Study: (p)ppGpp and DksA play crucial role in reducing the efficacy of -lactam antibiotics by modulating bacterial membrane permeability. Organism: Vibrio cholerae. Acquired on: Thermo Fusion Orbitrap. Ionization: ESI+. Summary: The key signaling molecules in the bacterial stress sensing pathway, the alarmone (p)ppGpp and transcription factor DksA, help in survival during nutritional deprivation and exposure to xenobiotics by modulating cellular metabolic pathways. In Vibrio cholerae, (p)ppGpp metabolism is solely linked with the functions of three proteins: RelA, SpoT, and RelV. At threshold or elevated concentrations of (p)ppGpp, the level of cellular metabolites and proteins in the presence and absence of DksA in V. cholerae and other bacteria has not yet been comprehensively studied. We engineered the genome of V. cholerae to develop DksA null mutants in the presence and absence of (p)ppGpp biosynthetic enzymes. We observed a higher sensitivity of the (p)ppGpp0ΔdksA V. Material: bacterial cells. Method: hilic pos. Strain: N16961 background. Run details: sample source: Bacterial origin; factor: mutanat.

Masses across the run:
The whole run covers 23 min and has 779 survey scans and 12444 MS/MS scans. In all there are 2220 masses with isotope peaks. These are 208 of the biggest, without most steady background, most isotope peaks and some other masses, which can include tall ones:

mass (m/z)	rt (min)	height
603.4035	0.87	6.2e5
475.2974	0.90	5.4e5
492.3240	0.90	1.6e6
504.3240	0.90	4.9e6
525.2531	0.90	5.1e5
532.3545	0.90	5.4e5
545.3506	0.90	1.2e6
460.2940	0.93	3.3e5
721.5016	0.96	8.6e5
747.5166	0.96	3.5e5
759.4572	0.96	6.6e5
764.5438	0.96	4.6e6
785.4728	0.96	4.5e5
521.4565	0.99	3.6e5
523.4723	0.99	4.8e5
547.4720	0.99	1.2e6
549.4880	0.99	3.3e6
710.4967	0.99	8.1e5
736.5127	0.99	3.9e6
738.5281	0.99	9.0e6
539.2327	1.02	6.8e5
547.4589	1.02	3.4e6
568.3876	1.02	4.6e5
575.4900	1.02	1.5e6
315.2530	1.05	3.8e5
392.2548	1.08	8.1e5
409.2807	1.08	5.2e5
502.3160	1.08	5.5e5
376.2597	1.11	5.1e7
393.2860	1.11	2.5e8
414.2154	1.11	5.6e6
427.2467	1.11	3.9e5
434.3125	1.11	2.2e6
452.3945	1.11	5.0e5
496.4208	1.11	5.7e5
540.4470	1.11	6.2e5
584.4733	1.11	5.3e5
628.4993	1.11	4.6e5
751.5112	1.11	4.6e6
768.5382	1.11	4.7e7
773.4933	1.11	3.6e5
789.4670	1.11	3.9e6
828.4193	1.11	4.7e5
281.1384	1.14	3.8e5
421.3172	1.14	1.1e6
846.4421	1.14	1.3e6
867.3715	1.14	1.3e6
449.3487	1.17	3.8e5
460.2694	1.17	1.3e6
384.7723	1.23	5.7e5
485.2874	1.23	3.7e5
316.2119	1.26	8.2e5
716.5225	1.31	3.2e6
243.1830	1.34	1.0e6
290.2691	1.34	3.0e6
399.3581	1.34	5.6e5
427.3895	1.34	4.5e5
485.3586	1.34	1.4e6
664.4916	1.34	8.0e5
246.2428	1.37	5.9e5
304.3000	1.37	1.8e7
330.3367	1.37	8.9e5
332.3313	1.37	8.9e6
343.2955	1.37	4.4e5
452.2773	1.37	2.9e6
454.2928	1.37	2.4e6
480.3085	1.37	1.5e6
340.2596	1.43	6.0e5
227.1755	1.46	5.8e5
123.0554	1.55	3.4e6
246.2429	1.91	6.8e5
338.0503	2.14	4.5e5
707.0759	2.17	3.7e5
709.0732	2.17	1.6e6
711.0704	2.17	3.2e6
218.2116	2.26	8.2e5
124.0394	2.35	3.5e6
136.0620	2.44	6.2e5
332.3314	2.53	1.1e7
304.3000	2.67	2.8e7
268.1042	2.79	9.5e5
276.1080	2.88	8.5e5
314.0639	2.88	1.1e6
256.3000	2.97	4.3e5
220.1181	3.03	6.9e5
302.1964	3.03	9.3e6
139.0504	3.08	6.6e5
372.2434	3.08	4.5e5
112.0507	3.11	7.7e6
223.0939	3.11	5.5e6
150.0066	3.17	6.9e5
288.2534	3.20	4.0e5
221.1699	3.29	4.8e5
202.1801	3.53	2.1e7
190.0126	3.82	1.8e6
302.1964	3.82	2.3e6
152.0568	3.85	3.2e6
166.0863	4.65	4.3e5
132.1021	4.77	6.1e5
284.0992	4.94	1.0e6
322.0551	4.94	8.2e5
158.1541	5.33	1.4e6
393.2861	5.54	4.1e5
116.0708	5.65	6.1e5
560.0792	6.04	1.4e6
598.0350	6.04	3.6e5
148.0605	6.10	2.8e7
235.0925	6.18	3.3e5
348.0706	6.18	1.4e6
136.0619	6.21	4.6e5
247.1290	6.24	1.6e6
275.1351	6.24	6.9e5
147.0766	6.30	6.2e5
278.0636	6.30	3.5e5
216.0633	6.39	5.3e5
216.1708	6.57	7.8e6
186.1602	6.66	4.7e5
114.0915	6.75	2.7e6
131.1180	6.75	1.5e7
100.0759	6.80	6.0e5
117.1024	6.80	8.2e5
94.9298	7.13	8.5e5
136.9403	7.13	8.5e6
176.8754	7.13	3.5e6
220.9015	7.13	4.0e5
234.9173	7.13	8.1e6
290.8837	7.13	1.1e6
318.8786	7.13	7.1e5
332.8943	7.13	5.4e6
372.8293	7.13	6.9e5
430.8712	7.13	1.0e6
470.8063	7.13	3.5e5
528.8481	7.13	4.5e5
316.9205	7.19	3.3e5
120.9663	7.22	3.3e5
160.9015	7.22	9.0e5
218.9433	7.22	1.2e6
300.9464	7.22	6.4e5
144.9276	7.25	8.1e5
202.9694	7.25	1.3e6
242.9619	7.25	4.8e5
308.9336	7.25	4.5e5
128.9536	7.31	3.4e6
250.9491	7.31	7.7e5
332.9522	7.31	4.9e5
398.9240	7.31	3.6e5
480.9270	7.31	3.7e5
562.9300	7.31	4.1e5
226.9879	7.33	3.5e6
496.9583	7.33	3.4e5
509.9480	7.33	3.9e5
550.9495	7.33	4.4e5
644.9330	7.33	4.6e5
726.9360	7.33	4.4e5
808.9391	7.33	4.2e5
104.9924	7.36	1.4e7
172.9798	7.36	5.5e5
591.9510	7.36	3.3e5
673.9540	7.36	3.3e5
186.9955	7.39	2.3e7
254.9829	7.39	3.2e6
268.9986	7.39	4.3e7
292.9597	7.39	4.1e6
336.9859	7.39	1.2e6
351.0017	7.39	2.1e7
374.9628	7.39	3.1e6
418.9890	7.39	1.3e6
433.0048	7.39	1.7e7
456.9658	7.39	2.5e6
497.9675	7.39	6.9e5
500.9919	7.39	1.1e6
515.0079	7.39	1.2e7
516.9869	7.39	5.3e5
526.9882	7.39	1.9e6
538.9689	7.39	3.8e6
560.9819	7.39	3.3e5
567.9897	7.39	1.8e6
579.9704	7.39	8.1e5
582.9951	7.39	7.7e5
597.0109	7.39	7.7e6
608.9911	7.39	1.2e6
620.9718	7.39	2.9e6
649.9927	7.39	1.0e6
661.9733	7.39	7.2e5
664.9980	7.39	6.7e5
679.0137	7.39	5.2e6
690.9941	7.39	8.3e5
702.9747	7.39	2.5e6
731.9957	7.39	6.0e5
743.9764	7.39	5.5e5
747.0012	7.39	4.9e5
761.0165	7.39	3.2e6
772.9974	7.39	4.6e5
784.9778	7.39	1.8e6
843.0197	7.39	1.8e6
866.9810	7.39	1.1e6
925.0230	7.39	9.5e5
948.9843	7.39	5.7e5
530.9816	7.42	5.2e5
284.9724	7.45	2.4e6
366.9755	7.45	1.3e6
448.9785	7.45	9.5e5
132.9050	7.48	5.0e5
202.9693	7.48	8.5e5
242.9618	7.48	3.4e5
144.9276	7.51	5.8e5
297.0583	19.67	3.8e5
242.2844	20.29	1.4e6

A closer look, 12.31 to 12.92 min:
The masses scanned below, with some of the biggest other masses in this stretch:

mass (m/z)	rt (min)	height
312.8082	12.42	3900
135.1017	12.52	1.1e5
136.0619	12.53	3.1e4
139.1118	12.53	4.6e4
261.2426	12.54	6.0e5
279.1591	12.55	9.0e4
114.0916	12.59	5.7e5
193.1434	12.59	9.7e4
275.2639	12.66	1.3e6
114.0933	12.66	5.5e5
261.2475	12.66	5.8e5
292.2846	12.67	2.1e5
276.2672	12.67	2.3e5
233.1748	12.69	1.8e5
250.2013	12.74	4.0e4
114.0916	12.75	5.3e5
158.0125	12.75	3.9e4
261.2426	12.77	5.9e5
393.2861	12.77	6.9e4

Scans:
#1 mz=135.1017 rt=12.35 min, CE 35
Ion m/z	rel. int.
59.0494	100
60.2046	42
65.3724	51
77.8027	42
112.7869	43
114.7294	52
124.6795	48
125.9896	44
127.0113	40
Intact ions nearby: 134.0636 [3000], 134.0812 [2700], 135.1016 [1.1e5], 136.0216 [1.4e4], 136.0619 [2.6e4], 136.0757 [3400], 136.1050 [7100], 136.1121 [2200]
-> Likely formula C6H14O3 ([M+H]+, ion C6H15O3+). Some main peaks are unassigned, so the spectrum may be mixed.

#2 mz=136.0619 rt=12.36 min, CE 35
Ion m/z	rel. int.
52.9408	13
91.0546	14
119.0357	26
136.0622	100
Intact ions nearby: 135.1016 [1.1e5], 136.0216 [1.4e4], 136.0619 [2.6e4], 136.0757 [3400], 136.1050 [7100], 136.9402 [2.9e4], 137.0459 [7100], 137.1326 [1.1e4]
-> Ion formula C5H6N5+; adduct and structure open. The spectrum may be mixed.

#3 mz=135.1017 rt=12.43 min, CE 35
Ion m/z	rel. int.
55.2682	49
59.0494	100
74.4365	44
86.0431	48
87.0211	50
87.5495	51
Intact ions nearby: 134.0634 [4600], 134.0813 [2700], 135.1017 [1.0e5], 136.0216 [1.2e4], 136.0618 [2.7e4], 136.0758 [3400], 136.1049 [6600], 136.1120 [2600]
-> Likely formula C6H14O3 ([M+H]+, ion C6H15O3+). Some main peaks are unassigned, so the spectrum may be mixed.

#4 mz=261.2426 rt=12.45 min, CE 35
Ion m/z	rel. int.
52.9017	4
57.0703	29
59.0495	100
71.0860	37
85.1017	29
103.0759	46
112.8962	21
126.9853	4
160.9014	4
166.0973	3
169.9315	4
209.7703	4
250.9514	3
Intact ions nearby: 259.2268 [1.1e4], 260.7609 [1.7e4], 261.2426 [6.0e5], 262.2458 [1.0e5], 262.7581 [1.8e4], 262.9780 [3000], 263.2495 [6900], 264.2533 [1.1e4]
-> Likely formula C15H32O3 ([M+H]+, ion C15H33O3+).
Peaks:
  57.0703: C4H9+
  59.0495: C3H7O+
  71.0860: C5H11+ (loss of C10H22O3)
  85.1017: C6H13+ (loss of C9H20O3)
  103.0759: C5H11O2+ (loss of C10H22O)
Structure candidates for C15H32O3 [M+H]+, most likely first:
  1-[2-(2-methoxyethoxy)ethoxy]decane, CCCCCCCCCCOCCOCCOC (0.45)
  other (0.55)

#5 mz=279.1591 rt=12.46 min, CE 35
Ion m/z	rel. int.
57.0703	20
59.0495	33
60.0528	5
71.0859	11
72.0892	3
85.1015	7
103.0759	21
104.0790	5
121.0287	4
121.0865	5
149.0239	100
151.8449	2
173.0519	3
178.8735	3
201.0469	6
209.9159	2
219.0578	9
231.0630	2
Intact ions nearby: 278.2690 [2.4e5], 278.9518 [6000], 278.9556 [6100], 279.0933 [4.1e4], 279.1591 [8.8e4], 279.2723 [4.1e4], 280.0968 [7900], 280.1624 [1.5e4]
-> Likely formula C16H22O4 ([M+H]+, ion C16H23O4+). The spectrum may be mixed.
Peaks:
  57.0703: C4H9+
  59.0495: C3H7O+
  71.0859: C5H11+
  85.1015: C6H13+ (loss of C10H10O4)
  103.0759: C5H11O2+ (loss of C11H12O2)
  121.0287: C7H5O2+ (loss of C9H18O2)
  121.0865: C5H13O3+ (loss of C11H10O)
  149.0239: C8H5O3+ (loss of C8H18O)
Structure candidates for C16H22O4 [M+H]+, most likely first:
  Diisobutyl phthalate, CC(C)COC(=O)c1ccccc1C(=O)OCC(C)C (0.10)
  Octyl hydrogen phthalate, CCCCCCCCOC(=O)c1ccccc1C(=O)O (0.09)
  Dibutyl phthalate, CCCCOC(=O)c1ccccc1C(=O)OCCCC (0.06)
  other (0.75)

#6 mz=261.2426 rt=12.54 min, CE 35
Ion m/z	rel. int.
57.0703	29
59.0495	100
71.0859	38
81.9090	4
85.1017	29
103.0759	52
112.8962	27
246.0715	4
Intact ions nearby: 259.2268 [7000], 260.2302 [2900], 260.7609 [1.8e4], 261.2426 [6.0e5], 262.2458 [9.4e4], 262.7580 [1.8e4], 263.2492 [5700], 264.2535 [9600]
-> Likely formula C15H32O3 ([M+H]+, ion C15H33O3+).
Peaks:
  57.0703: C4H9+
  59.0495: C3H7O+
  71.0859: C5H11+ (loss of C10H22O3)
  85.1017: C6H13+ (loss of C9H20O3)
  103.0759: C5H11O2+ (loss of C10H22O)
Structure candidates for C15H32O3 [M+H]+, most likely first:
  1-[2-(2-methoxyethoxy)ethoxy]decane, CCCCCCCCCCOCCOCCOC (0.45)
  other (0.55)

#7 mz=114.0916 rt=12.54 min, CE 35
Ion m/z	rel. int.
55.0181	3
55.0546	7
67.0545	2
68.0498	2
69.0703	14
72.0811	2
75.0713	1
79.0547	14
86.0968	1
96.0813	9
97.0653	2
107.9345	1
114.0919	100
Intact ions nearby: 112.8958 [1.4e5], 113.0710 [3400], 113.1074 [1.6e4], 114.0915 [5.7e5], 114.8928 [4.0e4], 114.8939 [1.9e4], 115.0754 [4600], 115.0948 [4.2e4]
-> Ion formula C6H12NO+; adduct and structure open.
Peaks:
  55.0181: C3H3O+ (loss of C3H9N)
  55.0546: C4H7+ (loss of C2H5NO)
  67.0545: C5H7+ (loss of CH5NO)
  68.0498: C4H6N+ (loss of C2H6O)
  69.0703: C5H9+ (loss of CH3NO)
  72.0811: C4H10N+ (loss of C2H2O)
  79.0547: C6H7+ (loss of H2O + NH3)
  86.0968: C5H12N+ (loss of CO)
  96.0813: C6H10N+ (loss of H2O)
  97.0653: C6H9O+ (loss of NH3)
  114.0919: precursor

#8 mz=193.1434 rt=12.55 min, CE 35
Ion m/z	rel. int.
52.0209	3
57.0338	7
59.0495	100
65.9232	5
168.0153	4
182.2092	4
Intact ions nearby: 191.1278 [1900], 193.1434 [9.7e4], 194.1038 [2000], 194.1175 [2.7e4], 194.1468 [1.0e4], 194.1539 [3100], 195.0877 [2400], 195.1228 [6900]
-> Ion formula C9H21O4+; adduct and structure open.
Peaks:
  57.0338: C3H5O+
  59.0495: C3H7O+ (loss of C6H14O3)
Structure candidates for C9H20O4 [M+H]+, most likely first:
  2-[2-(2-hydroxypropoxy)propoxy]propan-1-ol, CC(O)COC(C)COC(C)CO (0.26)
  CC(CO)OCCCOCCCO (in silico) (0.04)
  other (0.70)

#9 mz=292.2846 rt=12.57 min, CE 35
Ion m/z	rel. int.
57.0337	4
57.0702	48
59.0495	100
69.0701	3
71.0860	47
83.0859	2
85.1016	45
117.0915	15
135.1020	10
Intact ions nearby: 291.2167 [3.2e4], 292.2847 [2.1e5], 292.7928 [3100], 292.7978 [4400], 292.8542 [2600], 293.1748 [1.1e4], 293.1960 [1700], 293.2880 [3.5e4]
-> Likely formula C16H34O3 ([M+NH4]+, ion C16H38NO3+).
Peaks:
  57.0337: C3H5O+
  57.0702: C4H9+
  59.0495: C3H7O+
  71.0860: C5H11+
  85.1016: C6H13+
  117.0915: C6H13O2+
  135.1020: C6H15O3+ (loss of C10H23N)

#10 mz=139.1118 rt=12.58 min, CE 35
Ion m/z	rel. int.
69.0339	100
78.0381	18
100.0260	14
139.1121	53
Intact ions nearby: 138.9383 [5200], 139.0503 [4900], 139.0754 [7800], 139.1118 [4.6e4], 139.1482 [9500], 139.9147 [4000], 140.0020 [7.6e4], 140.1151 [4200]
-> Ion formula C9H15O+; adduct and structure open.
Peaks:
  69.0339: C4H5O+ (loss of C5H10)
  139.1121: precursor
Structure candidates for C9H14O [M+H]+, most likely first:
  Isophorone, CC1=CC(=O)CC(C)(C)C1 (0.37)
  other (0.63)

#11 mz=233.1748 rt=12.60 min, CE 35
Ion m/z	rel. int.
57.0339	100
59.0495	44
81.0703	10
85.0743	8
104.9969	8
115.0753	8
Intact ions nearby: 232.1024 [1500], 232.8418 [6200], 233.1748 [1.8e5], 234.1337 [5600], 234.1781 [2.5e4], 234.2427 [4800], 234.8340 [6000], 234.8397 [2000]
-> Ion formula C12H25O4+; adduct and structure open.
Peaks:
  57.0339: C3H5O+ (loss of C9H20O3)
  59.0495: C3H7O+ (loss of C9H18O3)
  81.0703: C6H9+
  115.0753: C6H11O2+ (loss of C6H14O2)
Structure candidates, most likely first:
  C=CCOCC(C)OCC(C)OCC(C)O as [M+H]+ (0.05)
  Tetrapropylene glycol, CC(O)COC(C)COC(C)COC(C)CO as [M+H-H2O]+ (0.05)
  other (0.90)

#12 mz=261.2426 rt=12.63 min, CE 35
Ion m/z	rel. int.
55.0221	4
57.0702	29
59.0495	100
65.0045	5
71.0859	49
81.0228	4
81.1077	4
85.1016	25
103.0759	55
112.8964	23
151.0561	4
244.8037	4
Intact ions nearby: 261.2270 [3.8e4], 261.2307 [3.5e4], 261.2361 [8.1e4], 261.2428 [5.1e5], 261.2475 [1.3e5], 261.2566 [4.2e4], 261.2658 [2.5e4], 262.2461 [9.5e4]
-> Likely formula C15H32O3 ([M+H]+, ion C15H33O3+).
Peaks:
  57.0702: C4H9+
  59.0495: C3H7O+
  71.0859: C5H11+ (loss of C10H22O3)
  85.1016: C6H13+ (loss of C9H20O3)
  103.0759: C5H11O2+ (loss of C10H22O)
Structure candidates for C15H32O3 [M+H]+, most likely first:
  1-[2-(2-methoxyethoxy)ethoxy]decane, CCCCCCCCCCOCCOCCOC (0.45)
  other (0.55)

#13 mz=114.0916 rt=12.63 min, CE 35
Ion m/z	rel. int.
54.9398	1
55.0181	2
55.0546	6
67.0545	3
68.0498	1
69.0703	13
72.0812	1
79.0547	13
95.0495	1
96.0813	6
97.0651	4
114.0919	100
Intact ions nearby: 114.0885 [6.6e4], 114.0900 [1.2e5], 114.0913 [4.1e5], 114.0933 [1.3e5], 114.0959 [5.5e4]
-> Ion formula C6H12NO+; adduct and structure open.
Peaks:
  55.0181: C3H3O+ (loss of C3H9N)
  55.0546: C4H7+ (loss of C2H5NO)
  67.0545: C5H7+ (loss of CH5NO)
  68.0498: C4H6N+ (loss of C2H6O)
  69.0703: C5H9+ (loss of CH3NO)
  72.0812: C4H10N+ (loss of C2H2O)
  79.0547: C6H7+ (loss of H2O + NH3)
  96.0813: C6H10N+ (loss of H2O)
  97.0651: C6H9O+ (loss of NH3)
  114.0919: precursor

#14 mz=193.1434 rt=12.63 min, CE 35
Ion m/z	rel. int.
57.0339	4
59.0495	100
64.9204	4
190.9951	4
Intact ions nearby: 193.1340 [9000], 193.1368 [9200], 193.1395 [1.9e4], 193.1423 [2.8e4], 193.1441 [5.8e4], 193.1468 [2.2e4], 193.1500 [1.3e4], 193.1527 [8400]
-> Ion formula C9H21O4+; adduct and structure open.
Peaks:
  57.0339: C3H5O+
  59.0495: C3H7O+ (loss of C6H14O3)

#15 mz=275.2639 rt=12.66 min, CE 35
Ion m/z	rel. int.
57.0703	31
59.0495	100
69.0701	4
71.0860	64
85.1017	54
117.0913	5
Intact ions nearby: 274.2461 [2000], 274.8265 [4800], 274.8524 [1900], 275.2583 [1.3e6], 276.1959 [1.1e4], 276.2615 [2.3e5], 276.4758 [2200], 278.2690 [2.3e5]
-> Unknown.

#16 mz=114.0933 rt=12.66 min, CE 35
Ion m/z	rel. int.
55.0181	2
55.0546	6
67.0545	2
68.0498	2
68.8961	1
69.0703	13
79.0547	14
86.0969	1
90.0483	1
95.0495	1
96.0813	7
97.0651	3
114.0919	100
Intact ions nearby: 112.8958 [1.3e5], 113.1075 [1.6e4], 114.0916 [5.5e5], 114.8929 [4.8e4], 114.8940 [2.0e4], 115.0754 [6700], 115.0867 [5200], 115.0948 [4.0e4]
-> Likely formula C6H11NO ([M+H]+, ion C6H12NO+).
Peaks:
  55.0181: C3H3O+ (loss of C3H9N)
  55.0546: C4H7+ (loss of C2H5NO)
  67.0545: C5H7+ (loss of CH5NO)
  68.0498: C4H6N+ (loss of C2H6O)
  69.0703: C5H9+ (loss of CH3NO)
  79.0547: C6H7+ (loss of H2O + NH3)
  86.0969: C5H12N+ (loss of CO)
  96.0813: C6H10N+ (loss of H2O)
  97.0651: C6H9O+ (loss of NH3)
  114.0919: precursor

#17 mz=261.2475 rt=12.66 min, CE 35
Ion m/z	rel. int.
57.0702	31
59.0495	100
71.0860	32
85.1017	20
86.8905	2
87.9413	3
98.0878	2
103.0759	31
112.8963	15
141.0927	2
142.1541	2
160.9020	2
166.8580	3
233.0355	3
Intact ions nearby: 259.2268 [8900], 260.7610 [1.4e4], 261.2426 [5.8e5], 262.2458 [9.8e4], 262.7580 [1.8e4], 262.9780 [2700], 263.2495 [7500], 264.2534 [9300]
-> No confident match or formula.

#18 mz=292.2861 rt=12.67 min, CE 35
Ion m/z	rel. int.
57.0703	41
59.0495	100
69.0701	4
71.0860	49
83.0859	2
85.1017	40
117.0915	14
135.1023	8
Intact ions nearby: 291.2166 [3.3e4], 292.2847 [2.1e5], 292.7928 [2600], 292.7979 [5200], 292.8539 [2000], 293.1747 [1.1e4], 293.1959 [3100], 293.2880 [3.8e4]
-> Likely formula C16H34O3 ([M+NH4]+, ion C16H38NO3+).
Peaks:
  57.0703: C4H9+
  59.0495: C3H7O+
  71.0860: C5H11+
  85.1017: C6H13+
  117.0915: C6H13O2+
  135.1023: C6H15O3+ (loss of C10H23N)

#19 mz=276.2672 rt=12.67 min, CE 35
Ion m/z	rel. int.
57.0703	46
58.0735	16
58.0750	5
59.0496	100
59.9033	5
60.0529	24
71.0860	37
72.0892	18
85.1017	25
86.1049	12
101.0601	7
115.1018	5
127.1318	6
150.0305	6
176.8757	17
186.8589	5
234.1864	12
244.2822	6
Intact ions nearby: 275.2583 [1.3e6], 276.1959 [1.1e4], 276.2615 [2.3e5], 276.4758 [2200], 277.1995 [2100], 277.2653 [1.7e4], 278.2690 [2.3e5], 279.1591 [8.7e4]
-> Unknown.

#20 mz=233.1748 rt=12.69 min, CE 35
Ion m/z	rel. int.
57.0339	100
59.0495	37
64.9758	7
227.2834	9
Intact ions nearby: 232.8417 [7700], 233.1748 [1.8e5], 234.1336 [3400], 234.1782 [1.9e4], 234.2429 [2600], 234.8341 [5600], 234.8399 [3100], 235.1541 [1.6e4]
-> Ion formula C12H25O4+; adduct and structure open.
Peaks:
  57.0339: C3H5O+ (loss of C9H20O3)
  59.0495: C3H7O+ (loss of C9H18O3)

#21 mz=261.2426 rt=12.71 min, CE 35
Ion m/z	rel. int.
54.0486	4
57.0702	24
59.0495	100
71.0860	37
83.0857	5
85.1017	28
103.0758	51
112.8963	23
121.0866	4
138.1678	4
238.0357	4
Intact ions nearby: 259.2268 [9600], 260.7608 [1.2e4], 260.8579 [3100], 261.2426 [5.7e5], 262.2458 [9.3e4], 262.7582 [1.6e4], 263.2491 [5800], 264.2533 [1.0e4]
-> Likely formula C15H32O3 ([M+H]+, ion C15H33O3+). Likely class: Organooxygen compounds.
Peaks:
  57.0702: C4H9+
  59.0495: C3H7O+
  71.0860: C5H11+ (loss of C10H22O3)
  83.0857: C6H11+
  85.1017: C6H13+ (loss of C9H20O3)
  103.0758: C5H11O2+ (loss of C10H22O)
  121.0866: C5H13O3+ (loss of C10H20)
Structure candidates for C15H32O3 [M+H]+, most likely first:
  1-[2-(2-methoxyethoxy)ethoxy]decane, CCCCCCCCCCOCCOCCOC (0.45)
  other (0.55)

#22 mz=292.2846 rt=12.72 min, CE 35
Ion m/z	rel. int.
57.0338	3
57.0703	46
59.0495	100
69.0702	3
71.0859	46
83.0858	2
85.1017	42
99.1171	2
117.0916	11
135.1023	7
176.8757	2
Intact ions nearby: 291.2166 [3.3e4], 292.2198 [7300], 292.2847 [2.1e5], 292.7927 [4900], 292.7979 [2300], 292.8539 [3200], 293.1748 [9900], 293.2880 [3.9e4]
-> Likely formula C16H34O3 ([M+NH4]+, ion C16H38NO3+).
Peaks:
  57.0703: C4H9+
  59.0495: C3H7O+
  71.0859: C5H11+
  85.1017: C6H13+
  117.0916: C6H13O2+
  135.1023: C6H15O3+ (loss of C10H23N)

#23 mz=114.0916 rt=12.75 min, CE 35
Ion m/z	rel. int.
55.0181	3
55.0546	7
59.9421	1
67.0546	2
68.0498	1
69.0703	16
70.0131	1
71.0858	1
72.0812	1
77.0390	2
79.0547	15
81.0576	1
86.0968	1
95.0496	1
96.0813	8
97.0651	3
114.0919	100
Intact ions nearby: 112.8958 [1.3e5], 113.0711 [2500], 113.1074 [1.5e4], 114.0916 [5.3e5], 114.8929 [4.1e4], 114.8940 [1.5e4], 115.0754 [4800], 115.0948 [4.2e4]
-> Ion formula C6H12NO+; adduct and structure open.
Peaks:
  55.0181: C3H3O+ (loss of C3H9N)
  55.0546: C4H7+ (loss of C2H5NO)
  67.0546: C5H7+ (loss of CH5NO)
  68.0498: C4H6N+ (loss of C2H6O)
  69.0703: C5H9+ (loss of CH3NO)
  71.0858: C5H11+ (loss of HNCO)
  72.0812: C4H10N+ (loss of C2H2O)
  79.0547: C6H7+ (loss of H2O + NH3)
  86.0968: C5H12N+ (loss of CO)
  96.0813: C6H10N+ (loss of H2O)
  97.0651: C6H9O+ (loss of NH3)
  114.0919: precursor

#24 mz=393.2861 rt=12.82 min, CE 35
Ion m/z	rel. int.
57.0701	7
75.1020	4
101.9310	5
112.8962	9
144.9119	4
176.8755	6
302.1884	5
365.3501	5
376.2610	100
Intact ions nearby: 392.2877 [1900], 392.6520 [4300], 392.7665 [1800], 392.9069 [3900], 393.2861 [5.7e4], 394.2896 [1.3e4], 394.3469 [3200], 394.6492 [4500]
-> Tentatively CC(C)(C)C(=O)Nc1cc(NC(=O)C(C)(C)C)cc(NC(=O)C(C)(C)C)c1 or a related isomer (C21H33N3O3, [M+NH4]+). Likely class: Benzene and substituted derivatives.
Peaks:
  57.0701: C4H9+
  376.2610: C21H34N3O3+ (loss of NH3)
Structure candidates for C21H33N3O3 [M+NH4]+, most likely first:
  CC(C)(C)C(=O)Nc1cc(NC(=O)C(C)(C)C)cc(NC(=O)C(C)(C)C)c1 (0.42)
  other (0.58)

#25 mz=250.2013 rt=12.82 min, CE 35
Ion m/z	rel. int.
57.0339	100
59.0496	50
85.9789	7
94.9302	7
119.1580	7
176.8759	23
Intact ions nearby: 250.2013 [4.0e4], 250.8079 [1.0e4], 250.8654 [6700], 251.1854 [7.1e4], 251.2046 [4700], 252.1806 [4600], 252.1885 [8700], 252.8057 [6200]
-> Tentative composition C12H28NO4+.
Peaks:
  57.0339: C3H5O+
  59.0496: C3H7O+ (loss of C9H21NO3)
Structure candidates for C12H24O4 [M+NH4]+, most likely first:
  C=CCOCC(C)OCC(C)OCC(C)O (0.31)
  2-[2-(2-prop-2-enoxypropoxy)propoxy]propan-1-ol, C=CCOC(C)COC(C)COC(C)CO (0.05)
  other (0.64)

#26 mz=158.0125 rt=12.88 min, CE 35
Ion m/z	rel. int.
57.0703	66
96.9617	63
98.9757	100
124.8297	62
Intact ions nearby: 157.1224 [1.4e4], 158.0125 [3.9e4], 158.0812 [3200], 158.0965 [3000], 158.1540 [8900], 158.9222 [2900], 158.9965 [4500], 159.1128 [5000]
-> Likely inorganic or metal-containing ion.

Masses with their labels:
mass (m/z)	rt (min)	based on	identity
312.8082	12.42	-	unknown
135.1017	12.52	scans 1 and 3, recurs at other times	probably C6H14O3 [M+H]+ (the spectrum may be mixed) (perhaps background, or a peak's tail)
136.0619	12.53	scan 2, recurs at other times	probably C5H6N5+ (the spectrum may be mixed) (perhaps background, or a peak's tail)
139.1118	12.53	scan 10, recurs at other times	C9H15O+ (perhaps background, or a peak's tail)
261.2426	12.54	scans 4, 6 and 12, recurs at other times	probably C15H32O3 [M+H]+ (perhaps background, or a peak's tail)
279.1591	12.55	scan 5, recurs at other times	probably C16H22O4 [M+H]+ (the spectrum may be mixed) (perhaps background, or a peak's tail)
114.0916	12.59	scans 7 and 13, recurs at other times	C6H12NO+ (perhaps background, or a peak's tail)
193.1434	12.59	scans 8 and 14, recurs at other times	C9H21O4+ (perhaps background, or a peak's tail)
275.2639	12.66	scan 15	unknown
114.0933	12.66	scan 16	probably C6H11NO [M+H]+
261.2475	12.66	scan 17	unknown
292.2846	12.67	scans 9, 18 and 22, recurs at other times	probably C16H34O3 [M+NH4]+ (perhaps background, or a peak's tail)
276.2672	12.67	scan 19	unknown
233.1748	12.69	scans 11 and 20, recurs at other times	C12H25O4+ (perhaps background, or a peak's tail)
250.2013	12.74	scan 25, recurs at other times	tentatively C12H28NO4+ (perhaps background, or a peak's tail)
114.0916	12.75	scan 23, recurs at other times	C6H12NO+ (perhaps background, or a peak's tail)
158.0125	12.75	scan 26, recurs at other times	probably an inorganic or metal-containing ion (perhaps background, or a peak's tail)
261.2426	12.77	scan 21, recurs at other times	probably C15H32O3 [M+H]+ (perhaps background, or a peak's tail)
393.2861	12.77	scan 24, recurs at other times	tentatively CC(C)(C)C(=O)Nc1cc(NC(=O)C(C)(C)C)cc(NC(=O)C(C)(C)C)c1 or an isomer, C21H33N3O3 [M+NH4]+, usually a lab contaminant (perhaps background, or a peak's tail)